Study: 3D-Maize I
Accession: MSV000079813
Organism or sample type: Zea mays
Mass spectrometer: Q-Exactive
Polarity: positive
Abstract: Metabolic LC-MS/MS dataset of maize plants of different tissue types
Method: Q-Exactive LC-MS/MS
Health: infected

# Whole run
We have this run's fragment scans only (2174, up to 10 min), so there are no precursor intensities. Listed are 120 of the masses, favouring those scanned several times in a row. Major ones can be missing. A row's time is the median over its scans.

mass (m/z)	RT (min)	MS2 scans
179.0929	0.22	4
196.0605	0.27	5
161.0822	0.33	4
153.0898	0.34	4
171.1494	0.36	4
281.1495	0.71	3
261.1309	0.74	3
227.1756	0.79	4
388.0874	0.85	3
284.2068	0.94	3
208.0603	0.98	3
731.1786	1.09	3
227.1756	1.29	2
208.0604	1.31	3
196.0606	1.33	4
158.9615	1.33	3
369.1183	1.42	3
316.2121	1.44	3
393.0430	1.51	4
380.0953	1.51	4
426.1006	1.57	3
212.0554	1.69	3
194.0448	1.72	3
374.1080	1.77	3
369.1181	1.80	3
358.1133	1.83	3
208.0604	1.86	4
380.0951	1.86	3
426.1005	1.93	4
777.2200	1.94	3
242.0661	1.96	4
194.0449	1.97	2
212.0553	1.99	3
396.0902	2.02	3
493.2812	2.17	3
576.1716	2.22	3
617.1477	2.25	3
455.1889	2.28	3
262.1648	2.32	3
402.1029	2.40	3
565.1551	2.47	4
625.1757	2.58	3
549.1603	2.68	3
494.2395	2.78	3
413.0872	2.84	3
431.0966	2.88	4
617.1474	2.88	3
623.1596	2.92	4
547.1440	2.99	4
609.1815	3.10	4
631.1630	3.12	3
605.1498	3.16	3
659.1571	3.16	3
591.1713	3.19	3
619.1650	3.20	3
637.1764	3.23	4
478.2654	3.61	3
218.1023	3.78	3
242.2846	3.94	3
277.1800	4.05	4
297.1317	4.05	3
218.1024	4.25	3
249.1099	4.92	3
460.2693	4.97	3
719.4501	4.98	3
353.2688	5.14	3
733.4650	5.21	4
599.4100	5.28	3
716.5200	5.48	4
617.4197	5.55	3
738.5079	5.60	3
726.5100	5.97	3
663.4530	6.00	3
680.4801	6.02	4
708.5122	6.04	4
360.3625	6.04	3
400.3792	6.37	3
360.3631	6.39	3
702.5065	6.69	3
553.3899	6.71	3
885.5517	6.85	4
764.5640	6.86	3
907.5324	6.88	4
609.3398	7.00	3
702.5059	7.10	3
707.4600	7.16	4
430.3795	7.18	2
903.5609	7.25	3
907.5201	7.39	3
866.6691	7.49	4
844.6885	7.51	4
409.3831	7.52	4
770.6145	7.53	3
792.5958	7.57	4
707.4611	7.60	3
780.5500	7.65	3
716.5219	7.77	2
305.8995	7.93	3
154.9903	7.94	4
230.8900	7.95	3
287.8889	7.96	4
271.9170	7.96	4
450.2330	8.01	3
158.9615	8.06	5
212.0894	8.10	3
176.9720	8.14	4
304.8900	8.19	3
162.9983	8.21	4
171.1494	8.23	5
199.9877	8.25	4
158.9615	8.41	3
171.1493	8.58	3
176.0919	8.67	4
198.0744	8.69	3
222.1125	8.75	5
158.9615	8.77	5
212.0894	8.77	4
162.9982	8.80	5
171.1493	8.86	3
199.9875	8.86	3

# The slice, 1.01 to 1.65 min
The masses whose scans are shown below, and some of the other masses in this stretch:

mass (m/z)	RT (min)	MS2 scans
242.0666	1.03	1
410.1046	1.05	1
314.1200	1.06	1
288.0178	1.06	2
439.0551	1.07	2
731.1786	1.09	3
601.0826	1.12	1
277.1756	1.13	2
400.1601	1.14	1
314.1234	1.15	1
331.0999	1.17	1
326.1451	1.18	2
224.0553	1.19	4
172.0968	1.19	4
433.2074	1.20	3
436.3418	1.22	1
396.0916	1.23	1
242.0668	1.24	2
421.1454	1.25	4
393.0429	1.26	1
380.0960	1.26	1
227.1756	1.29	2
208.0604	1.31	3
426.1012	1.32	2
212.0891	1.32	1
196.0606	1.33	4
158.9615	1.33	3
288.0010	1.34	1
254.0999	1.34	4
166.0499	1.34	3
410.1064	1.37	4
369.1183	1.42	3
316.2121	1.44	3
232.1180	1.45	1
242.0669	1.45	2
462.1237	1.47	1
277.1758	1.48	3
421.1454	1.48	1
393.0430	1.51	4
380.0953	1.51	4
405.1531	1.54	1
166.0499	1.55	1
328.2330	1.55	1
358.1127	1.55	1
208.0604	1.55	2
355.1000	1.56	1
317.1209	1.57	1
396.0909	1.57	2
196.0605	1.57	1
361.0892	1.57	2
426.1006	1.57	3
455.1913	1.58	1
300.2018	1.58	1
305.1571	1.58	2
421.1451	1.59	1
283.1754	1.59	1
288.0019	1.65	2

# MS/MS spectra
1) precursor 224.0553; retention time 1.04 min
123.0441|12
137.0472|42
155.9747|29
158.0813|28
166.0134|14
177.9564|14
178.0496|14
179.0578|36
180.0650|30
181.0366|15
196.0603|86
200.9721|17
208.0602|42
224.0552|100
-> Tentative composition C10H10NO5+. Estimated probability 0.85.
Peaks:
224.0552 precursor
196.0603 C9H10NO4+ loss of CO
181.0366 C8H7NO4+•
180.0650 C9H10NO3+ loss of CO2
179.0578 C9H9NO3+•
178.0496 C9H8NO3+ loss of CH2O2
166.0134 C7H4NO4+ loss of C3H6O
137.0472 C7H7NO2+•
123.0441 C7H7O2+

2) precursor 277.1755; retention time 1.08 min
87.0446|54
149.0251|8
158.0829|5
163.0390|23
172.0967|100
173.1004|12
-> Tentative composition C12H25N2O5+. Estimated probability 0.90.
Peaks:
172.0967 C8H14NO3+
87.0446 C4H7O2+

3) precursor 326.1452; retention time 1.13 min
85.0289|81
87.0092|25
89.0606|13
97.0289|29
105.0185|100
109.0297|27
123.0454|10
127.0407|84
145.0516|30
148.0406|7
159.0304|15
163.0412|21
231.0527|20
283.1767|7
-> Tentative composition C12H24NO9+. This scan alone may not settle the call. Estimated probability 0.90.
Peaks:
105.0185 C3H5O4+
97.0289 C5H5O2+
89.0606 C4H9O2+
85.0289 C4H5O2+

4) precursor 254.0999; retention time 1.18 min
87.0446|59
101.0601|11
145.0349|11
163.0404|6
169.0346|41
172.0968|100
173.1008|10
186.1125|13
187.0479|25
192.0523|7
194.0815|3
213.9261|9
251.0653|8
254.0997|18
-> C10H17NNaO5+; most likely C10H17NO5 as [M+Na]+. No structure assigned. Estimated probability 0.74.
Peaks:
254.0997 precursor
186.1125 C9H16NO3+ loss of CHNaO2
172.0968 C8H14NO3+ loss of C2H3NaO2
101.0601 C5H9O2+
87.0446 C4H7O2+
Candidates for C10H17NO5 [M+Na]+, with the chance of each:
2-[acetyl(2-acetyloxyethyl)amino]ethyl acetate, CC(=O)OCCN(CCOC(C)=O)C(C)=O (45%)
none of these (55%)

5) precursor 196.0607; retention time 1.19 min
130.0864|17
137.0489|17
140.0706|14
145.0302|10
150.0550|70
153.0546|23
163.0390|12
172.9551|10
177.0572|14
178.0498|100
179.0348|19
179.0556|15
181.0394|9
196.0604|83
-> C9H10NO4+; most likely C9H9NO4 as [M+H]+. No structure assigned. This scan alone may not settle the call. Estimated probability 0.86.
Peaks:
196.0604 precursor
179.0348 C9H7O4+ loss of NH3
178.0498 C9H8NO3+ loss of H2O
153.0546 C8H9O3+ loss of HNCO
150.0550 C8H8NO2+ loss of CH2O2
140.0706 C7H10NO2+ loss of C2O2

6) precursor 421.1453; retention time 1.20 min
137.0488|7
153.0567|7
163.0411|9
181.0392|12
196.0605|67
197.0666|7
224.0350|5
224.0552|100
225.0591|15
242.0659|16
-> Likely COc1ccc2c(c1OC)OC(OC1OC(CO)C(O)C(O)C1O)C(=O)N2O or a close isomer (C16H21NO11, [M+NH4]+). Estimated probability 0.72.
Peaks:
242.0659 C10H12NO6+
224.0552 C10H10NO5+
196.0605 C9H10NO4+

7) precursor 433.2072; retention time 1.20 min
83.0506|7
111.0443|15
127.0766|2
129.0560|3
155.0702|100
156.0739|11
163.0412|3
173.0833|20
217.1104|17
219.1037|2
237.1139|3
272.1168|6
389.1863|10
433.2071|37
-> [2M+H]+ of C10H16O5; best candidate, uncertain: Lactone G (AA-DEG), O=C1CCCCC(=O)OCCOCCO1. Another ion of the same compound would help confirm this. Estimated probability 0.64.
Peaks:
433.2071 precursor
155.0702 C8H11O3+
111.0443 C6H7O2+

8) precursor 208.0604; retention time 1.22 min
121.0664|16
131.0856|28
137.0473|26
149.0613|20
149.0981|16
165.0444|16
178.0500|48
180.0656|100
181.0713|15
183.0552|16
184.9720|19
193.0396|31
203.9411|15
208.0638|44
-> Tentative composition C10H10NO4+. Much of the strong signal is not assigned to this ion.

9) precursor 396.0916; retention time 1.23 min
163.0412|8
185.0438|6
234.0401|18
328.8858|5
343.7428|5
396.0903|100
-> [M+Na]+ of C15H19NO10; a weak lead is DIMBOA + O-Hex, COc1ccc2c(c1)OC(OC1OC(CO)C(O)C(O)C1O)C(=O)N2O or something close to it. This scan alone may not settle the call. Estimated probability 0.63.
Peaks:
396.0903 precursor
234.0401 C11H8NO5+

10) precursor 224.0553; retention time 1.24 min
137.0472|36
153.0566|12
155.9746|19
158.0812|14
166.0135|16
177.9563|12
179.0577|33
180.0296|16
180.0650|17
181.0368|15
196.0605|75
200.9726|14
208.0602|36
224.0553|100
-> Tentative composition C10H10NO5+. Estimated probability 0.85.
Peaks:
224.0553 precursor
196.0605 C9H10NO4+ loss of CO
181.0368 C8H7NO4+•
180.0650 C9H10NO3+ loss of CO2
180.0296 C8H6NO4+ loss of C2H4O
179.0577 C9H9NO3+•
166.0135 C7H4NO4+ loss of C3H6O
137.0472 C7H7NO2+•

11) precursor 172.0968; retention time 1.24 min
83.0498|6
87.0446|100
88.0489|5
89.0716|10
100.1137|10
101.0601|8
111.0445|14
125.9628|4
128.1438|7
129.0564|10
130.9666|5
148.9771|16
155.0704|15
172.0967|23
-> Tentative composition C8H14NO3+. This scan alone may not settle the call. Estimated probability 0.78.
Peaks:
172.0967 precursor
155.0704 C8H11O3+ loss of NH3
111.0445 C6H7O2+ loss of C2H7NO
101.0601 C5H9O2+ loss of C3H5NO
87.0446 C4H7O2+ loss of C4H7NO
83.0498 C5H7O+ loss of C3H7NO2

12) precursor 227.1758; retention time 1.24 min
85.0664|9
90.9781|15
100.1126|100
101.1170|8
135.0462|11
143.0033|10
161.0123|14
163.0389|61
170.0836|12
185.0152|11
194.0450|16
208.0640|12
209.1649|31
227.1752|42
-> Tentative composition C12H23N2O2+.

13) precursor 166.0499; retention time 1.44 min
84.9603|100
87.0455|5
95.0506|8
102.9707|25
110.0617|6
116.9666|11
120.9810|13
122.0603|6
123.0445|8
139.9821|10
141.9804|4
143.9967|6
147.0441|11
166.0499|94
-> Likely metal adduct ion. Estimated probability 0.65.

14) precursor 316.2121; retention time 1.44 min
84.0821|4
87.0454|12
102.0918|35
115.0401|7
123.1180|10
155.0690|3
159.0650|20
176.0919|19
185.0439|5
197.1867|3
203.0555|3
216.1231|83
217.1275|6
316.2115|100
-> [M+H]+ of C16H29NO5; a weak lead is COC(=O)CCC(=O)OCCN1C(C)(C)CC(O)CC1(C)C or something close to it. This scan alone may not settle the call. Estimated probability 0.52.
Peaks:
316.2115 precursor
216.1231 C10H18NO4+
176.0919 C7H14NO4+
159.0650 C7H11O4+
123.1180 C9H15+
115.0401 C5H7O3+
102.0918 C5H12NO+
Candidates for C16H29NO5 [M+H]+, with the chance of each:
COC(=O)CCC(=O)OCCN1C(C)(C)CC(O)CC1(C)C (29%)
C=C(CC(=O)OC)OOCCN1C(C)(C)CC(O)CC1(C)C (6%)
COC(=O)CCC(=O)OCCN1C(C)(C)CCC(O)C1(C)C (4%)
COC(=O)CCC(=O)OC1CC(C)(C)N(CCO)C(C)(C)C1 (in silico) (3%)
none of these (58%)

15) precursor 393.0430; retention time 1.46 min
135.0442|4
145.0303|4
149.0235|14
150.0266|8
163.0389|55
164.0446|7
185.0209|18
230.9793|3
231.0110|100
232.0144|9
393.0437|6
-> [M+Na]+ of C15H14O11; best candidate, uncertain: 2-O-Caffeoylhydroxycitric acid, O=C(O)CC(O)(C(=O)O)C(OC(=O)C=Cc1ccc(O)c(O)c1)C(=O)O. Estimated probability 0.59.
Peaks:
393.0437 precursor
231.0110 C6H8NaO8+
185.0209 C9H6NaO3+
163.0389 C9H7O3+
149.0235 C8H5O3+
135.0442 C8H7O2+
Candidates for C15H14O11 [M+Na]+, with the chance of each:
2-O-Caffeoylhydroxycitric acid, O=C(O)CC(O)(C(=O)O)C(OC(=O)C=Cc1ccc(O)c(O)c1)C(=O)O (59%)
none of these (41%)

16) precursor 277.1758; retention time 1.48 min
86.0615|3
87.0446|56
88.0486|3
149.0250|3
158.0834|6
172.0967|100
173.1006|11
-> Tentative composition C12H25N2O5+. Estimated probability 0.90.
Peaks:
172.0967 C8H14NO3+
87.0446 C4H7O2+

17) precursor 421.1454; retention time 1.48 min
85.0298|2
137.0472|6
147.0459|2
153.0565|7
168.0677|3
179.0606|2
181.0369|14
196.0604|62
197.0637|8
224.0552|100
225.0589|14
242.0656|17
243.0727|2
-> Likely COc1ccc2c(c1OC)OC(OC1OC(CO)C(O)C(O)C1O)C(=O)N2O or a close isomer (C16H21NO11, [M+NH4]+). Estimated probability 0.72.
Peaks:
242.0656 C10H12NO6+
224.0552 C10H10NO5+
196.0604 C9H10NO4+
181.0369 C8H7NO4+•

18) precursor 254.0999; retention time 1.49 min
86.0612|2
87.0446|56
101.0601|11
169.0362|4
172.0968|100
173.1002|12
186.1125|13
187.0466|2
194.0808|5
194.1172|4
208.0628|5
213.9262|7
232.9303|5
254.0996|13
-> [M+Na]+ of C10H17NO5; best candidate, uncertain: 2-[acetyl(2-acetyloxyethyl)amino]ethyl acetate, CC(=O)OCCN(CCOC(C)=O)C(C)=O. Estimated probability 0.63. Likely class: Carboxylic acids and derivatives.
Peaks:
254.0996 precursor
194.0808 C10H12NO3+
186.1125 C9H16NO3+ loss of CHNaO2
172.0968 C8H14NO3+ loss of C2H3NaO2
101.0601 C5H9O2+
87.0446 C4H7O2+
Candidates for C10H17NO5 [M+Na]+, with the chance of each:
2-[acetyl(2-acetyloxyethyl)amino]ethyl acetate, CC(=O)OCCN(CCOC(C)=O)C(C)=O (63%)
none of these (37%)

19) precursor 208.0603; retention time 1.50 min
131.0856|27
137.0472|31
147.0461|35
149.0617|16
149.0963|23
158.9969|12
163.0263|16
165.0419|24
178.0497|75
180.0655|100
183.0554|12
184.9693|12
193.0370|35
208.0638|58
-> Precursor loses CO to 180.0655, CH2O to 178.0497.

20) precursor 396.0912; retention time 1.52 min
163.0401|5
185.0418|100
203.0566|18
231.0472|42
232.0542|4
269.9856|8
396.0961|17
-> Likely DIMBOA + O-Hex, COc1ccc2c(c1)OC(OC1OC(CO)C(O)C(O)C1O)C(=O)N2O or a close isomer (C15H19NO10, [M+Na]+). This scan alone may not settle the call. Estimated probability 0.74.
Peaks:
269.9856 C7H5NNaO9+
231.0472 C7H12NaO7+
203.0566 C9H10NNaO3+•
185.0418 C6H10NaO5+
163.0401 C9H7O3+

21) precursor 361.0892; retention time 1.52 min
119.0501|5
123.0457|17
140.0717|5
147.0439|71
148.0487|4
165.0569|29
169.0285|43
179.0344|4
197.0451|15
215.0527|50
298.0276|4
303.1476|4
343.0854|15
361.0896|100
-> [M+Na]+ of C16H18O8; a weak lead is 4-P-Coumaroylquinic acid, O=C(C=Cc1ccc(O)cc1)OC1C(O)CC(O)(C(=O)O)CC1O or something close to it. Estimated probability 0.66.
Peaks:
361.0896 precursor
215.0527 C7H12NaO6+
197.0451 C9H9O5+
179.0344 C9H7O4+
147.0439 C9H7O2+
119.0501 C8H7O+

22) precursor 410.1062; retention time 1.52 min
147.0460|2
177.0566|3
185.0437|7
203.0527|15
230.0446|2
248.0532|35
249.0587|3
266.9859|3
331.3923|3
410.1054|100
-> [M+Na]+ of C16H21NO10; a weak lead is COc1ccc2c(c1OC)OC(OC1OC(CO)C(O)C(O)C1O)C(=O)N2 or something close to it. Estimated probability 0.50.
Peaks:
410.1054 precursor
248.0532 C10H11NNaO5+
203.0527 C6H12NaO6+
Candidates for C16H21NO10 [M+Na]+, with the chance of each:
COc1ccc2c(c1OC)OC(OC1OC(CO)C(O)C(O)C1O)C(=O)N2 (42%)
CON1C(=O)C(OC2OC(CO)C(O)C(O)C2O)Oc2cc(CO)ccc21 (3%)
none of these (55%)

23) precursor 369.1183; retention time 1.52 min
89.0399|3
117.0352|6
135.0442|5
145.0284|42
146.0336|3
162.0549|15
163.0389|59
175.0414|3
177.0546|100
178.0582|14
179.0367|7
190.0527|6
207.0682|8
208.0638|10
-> C17H21O9+; most likely C17H20O9 as [M+H]+. No structure assigned. This scan alone may not settle the call. Estimated probability 0.81.
Peaks:
177.0546 C10H9O3+
163.0389 C9H7O3+
145.0284 C9H5O2+
135.0442 C8H7O2+
Candidates for C17H20O9 [M+H]+, with the chance of each:
4-Feruloylquinic acid, COc1cc(C=CC(=O)OC2C(O)CC(O)(C(=O)O)CC2O)ccc1O (15%)
3-O-Feruloylquinic acid, COc1cc(C=CC(=O)OC2CC(O)(C(=O)O)CC(O)C2O)ccc1O (11%)
Methyl chlorogenate, COC(=O)C1(O)CC(O)C(O)C(OC(=O)C=Cc2ccc(O)c(O)c2)C1 (4%)
none of these (70%)

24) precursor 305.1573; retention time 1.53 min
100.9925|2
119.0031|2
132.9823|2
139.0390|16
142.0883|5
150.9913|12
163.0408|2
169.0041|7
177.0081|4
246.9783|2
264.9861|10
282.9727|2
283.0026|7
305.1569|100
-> Composition C12H26NaO7+; not identified further. Another ion of the same compound would help confirm this.

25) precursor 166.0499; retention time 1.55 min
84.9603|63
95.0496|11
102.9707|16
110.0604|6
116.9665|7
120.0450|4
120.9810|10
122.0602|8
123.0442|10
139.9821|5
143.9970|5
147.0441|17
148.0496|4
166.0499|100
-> Composition C8H8NO3+; not identified further. May be an in-source fragment.

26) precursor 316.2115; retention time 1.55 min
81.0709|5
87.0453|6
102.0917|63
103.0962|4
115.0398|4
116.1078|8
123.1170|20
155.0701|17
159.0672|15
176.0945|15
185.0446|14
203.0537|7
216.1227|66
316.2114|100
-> [M+H]+ of C16H29NO5; a weak lead is COC(=O)CCC(=O)OCCN1C(C)(C)CC(O)CC1(C)C or something close to it. This scan alone may not settle the call. Estimated probability 0.52.
Peaks:
316.2114 precursor
216.1227 C10H18NO4+
155.0701 C8H11O3+
123.1170 C9H15+
116.1078 C6H14NO+
115.0398 C5H7O3+
102.0917 C5H12NO+
81.0709 C6H9+
Candidates for C16H29NO5 [M+H]+, with the chance of each:
COC(=O)CCC(=O)OCCN1C(C)(C)CC(O)CC1(C)C (29%)
C=C(CC(=O)OC)OOCCN1C(C)(C)CC(O)CC1(C)C (6%)
COC(=O)CCC(=O)OCCN1C(C)(C)CCC(O)C1(C)C (4%)
COC(=O)CCC(=O)OC1CC(C)(C)N(CCO)C(C)(C)C1 (in silico) (3%)
none of these (58%)

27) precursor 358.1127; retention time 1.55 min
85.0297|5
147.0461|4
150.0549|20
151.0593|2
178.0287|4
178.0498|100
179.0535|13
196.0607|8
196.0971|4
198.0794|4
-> Likely HMBOA + O-Hex, COc1ccc2c(c1)OC(OC1OC(CO)C(O)C(O)C1O)C(=O)N2 or a close isomer (C15H19NO9, [M+H]+). Estimated probability 0.74.
Peaks:
196.0607 C9H10NO4+
178.0498 C9H8NO3+
150.0549 C8H8NO2+

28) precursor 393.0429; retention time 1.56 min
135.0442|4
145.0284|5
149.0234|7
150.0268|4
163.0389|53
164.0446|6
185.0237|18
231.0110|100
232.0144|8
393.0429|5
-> [M+Na]+ of C15H14O11; best candidate, uncertain: 2-O-Caffeoylhydroxycitric acid, O=C(O)CC(O)(C(=O)O)C(OC(=O)C=Cc1ccc(O)c(O)c1)C(=O)O. Estimated probability 0.59.
Peaks:
393.0429 precursor
231.0110 C6H8NaO8+
163.0389 C9H7O3+
149.0234 C8H5O3+
145.0284 C9H5O2+
135.0442 C8H7O2+
Candidates for C15H14O11 [M+Na]+, with the chance of each:
2-O-Caffeoylhydroxycitric acid, O=C(O)CC(O)(C(=O)O)C(OC(=O)C=Cc1ccc(O)c(O)c1)C(=O)O (59%)
none of these (41%)

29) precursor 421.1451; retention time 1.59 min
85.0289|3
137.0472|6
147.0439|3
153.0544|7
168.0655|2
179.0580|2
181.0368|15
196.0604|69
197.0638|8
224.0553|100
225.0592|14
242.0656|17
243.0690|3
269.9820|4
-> Likely COc1ccc2c(c1OC)OC(OC1OC(CO)C(O)C(O)C1O)C(=O)N2O or a close isomer (C16H21NO11, [M+NH4]+). Estimated probability 0.72.
Peaks:
242.0656 C10H12NO6+
224.0553 C10H10NO5+
196.0604 C9H10NO4+
181.0368 C8H7NO4+•
153.0544 C8H9O3+

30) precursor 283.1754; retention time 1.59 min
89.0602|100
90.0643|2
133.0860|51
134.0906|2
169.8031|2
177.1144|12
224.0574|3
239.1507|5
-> Likely Hexaethylene glycol, OCCOCCOCCOCCOCCOCCO (C12H26O7, [M+H]+). Estimated probability 0.83.
Peaks:
133.0860 C6H13O3+ (piece *CCOCCOCCO)
89.0602 C4H9O2+ (piece *CCOCCO)
Candidates for C12H26O7 [M+H]+, with the chance of each:
Hexaethylene glycol, OCCOCCOCCOCCOCCOCCO (83%)
none of these (17%)

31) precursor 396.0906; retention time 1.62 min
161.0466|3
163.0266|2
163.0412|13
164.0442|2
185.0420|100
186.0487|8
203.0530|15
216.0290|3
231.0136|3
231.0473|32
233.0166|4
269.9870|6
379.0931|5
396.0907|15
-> Likely DIMBOA + O-Hex, COc1ccc2c(c1)OC(OC1OC(CO)C(O)C(O)C1O)C(=O)N2O or a close isomer (C15H19NO10, [M+Na]+). Estimated probability 0.82.
Peaks:
396.0907 precursor
269.9870 C7H5NNaO9+
231.0473 C7H12NaO7+
203.0530 C6H12NaO6+
185.0420 C6H10NaO5+

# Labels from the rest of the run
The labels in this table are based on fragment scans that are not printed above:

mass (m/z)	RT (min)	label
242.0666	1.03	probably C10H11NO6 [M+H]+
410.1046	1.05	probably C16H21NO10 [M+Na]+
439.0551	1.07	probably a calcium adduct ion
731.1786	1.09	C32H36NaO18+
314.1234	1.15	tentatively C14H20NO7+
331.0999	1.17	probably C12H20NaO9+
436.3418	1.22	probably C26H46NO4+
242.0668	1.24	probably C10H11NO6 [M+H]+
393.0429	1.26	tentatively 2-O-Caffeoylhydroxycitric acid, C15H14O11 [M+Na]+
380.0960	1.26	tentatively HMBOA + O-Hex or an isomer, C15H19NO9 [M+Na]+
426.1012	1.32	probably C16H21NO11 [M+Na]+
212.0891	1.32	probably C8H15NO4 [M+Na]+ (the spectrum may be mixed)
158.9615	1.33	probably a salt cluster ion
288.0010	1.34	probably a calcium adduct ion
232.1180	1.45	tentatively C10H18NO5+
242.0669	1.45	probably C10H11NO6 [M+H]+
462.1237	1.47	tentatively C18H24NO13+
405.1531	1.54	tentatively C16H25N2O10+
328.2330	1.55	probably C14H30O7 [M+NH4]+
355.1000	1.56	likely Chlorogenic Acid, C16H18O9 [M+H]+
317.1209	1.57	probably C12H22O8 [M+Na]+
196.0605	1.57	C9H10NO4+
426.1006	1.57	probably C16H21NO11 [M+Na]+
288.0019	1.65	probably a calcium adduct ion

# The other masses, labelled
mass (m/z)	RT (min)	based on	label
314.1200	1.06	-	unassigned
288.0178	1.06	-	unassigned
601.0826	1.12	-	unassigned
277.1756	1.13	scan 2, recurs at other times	tentatively C12H25N2O5+ (perhaps background, or a peak's tail)
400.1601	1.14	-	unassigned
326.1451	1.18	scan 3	tentatively C12H24NO9+
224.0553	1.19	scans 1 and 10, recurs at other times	tentatively C10H10NO5+ (perhaps background, or a peak's tail)
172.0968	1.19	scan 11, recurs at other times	tentatively C8H14NO3+ (perhaps background, or a peak's tail)
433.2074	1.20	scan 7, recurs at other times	tentatively Lactone G (AA-DEG), C10H16O5 [2M+H]+, usually a lab contaminant (perhaps background, or a peak's tail)
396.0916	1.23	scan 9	tentatively DIMBOA + O-Hex or an isomer, C15H19NO10 [M+Na]+
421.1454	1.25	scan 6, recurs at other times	likely COc1ccc2c(c1OC)OC(OC1OC(CO)C(O)C(O)C1O)C(=O)N2O or an isomer, C16H21NO11 [M+NH4]+ (perhaps background, or a peak's tail)
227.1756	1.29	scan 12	tentatively C12H23N2O2+
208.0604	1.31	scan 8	tentatively C10H10NO4+ (the spectrum may be mixed)
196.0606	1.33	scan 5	probably C9H9NO4 [M+H]+
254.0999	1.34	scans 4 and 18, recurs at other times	tentatively 2-[acetyl(2-acetyloxyethyl)amino]ethyl acetate, C10H17NO5 [M+Na]+, usually a lab contaminant (perhaps background, or a peak's tail)
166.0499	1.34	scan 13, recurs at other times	probably a metal adduct ion (perhaps background, or a peak's tail)
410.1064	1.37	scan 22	tentatively COc1ccc2c(c1OC)OC(OC1OC(CO)C(O)C(O)C1O)C(=O)N2 or an isomer, C16H21NO10 [M+Na]+
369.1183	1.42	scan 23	probably C17H20O9 [M+H]+
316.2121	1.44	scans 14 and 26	tentatively COC(=O)CCC(=O)OCCN1C(C)(C)CC(O)CC1(C)C or an isomer, C16H29NO5 [M+H]+, usually a lab contaminant
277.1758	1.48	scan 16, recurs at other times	tentatively C12H25N2O5+ (perhaps background, or a peak's tail)
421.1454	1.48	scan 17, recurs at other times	likely COc1ccc2c(c1OC)OC(OC1OC(CO)C(O)C(O)C1O)C(=O)N2O or an isomer, C16H21NO11 [M+NH4]+ (perhaps background, or a peak's tail)
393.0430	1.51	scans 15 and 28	tentatively 2-O-Caffeoylhydroxycitric acid, C15H14O11 [M+Na]+
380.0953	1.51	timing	probably [M+Na]+ of the molecule that gives 358.1127 (likely HMBOA + O-Hex or an isomer)
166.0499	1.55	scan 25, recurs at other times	probably C8H8NO3+ (perhaps background, or a peak's tail)
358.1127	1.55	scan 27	likely HMBOA + O-Hex or an isomer, C15H19NO9 [M+H]+
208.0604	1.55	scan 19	unassigned
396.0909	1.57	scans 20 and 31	likely DIMBOA + O-Hex or an isomer, C15H19NO10 [M+Na]+
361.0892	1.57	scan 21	tentatively 4-P-Coumaroylquinic acid or an isomer, C16H18O8 [M+Na]+
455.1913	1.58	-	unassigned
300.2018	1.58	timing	probably [M+NH4]+ of the molecule that gives 283.1754 (likely Hexaethylene glycol), usually a lab contaminant
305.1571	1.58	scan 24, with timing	probably [M+Na]+ of the molecule that gives 283.1754 (likely Hexaethylene glycol), usually a lab contaminant
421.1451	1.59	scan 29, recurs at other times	likely COc1ccc2c(c1OC)OC(OC1OC(CO)C(O)C(O)C1O)C(=O)N2O or an isomer, C16H21NO11 [M+NH4]+ (perhaps background, or a peak's tail)
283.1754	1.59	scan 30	likely Hexaethylene glycol, C12H26O7 [M+H]+, usually a lab contaminant

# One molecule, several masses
- At 1.55 min, 2 masses probably come from one molecule, likely HMBOA + O-Hex or an isomer (C15H19NO9): 358.1127 [M+H]+ and 380.0953 [M+Na]+.
- At 1.59 min, 3 masses probably come from one molecule, likely Hexaethylene glycol (C12H26O7), usually a lab contaminant: 283.1754 [M+H]+, 305.1571 [M+Na]+ and 300.2018 [M+NH4]+.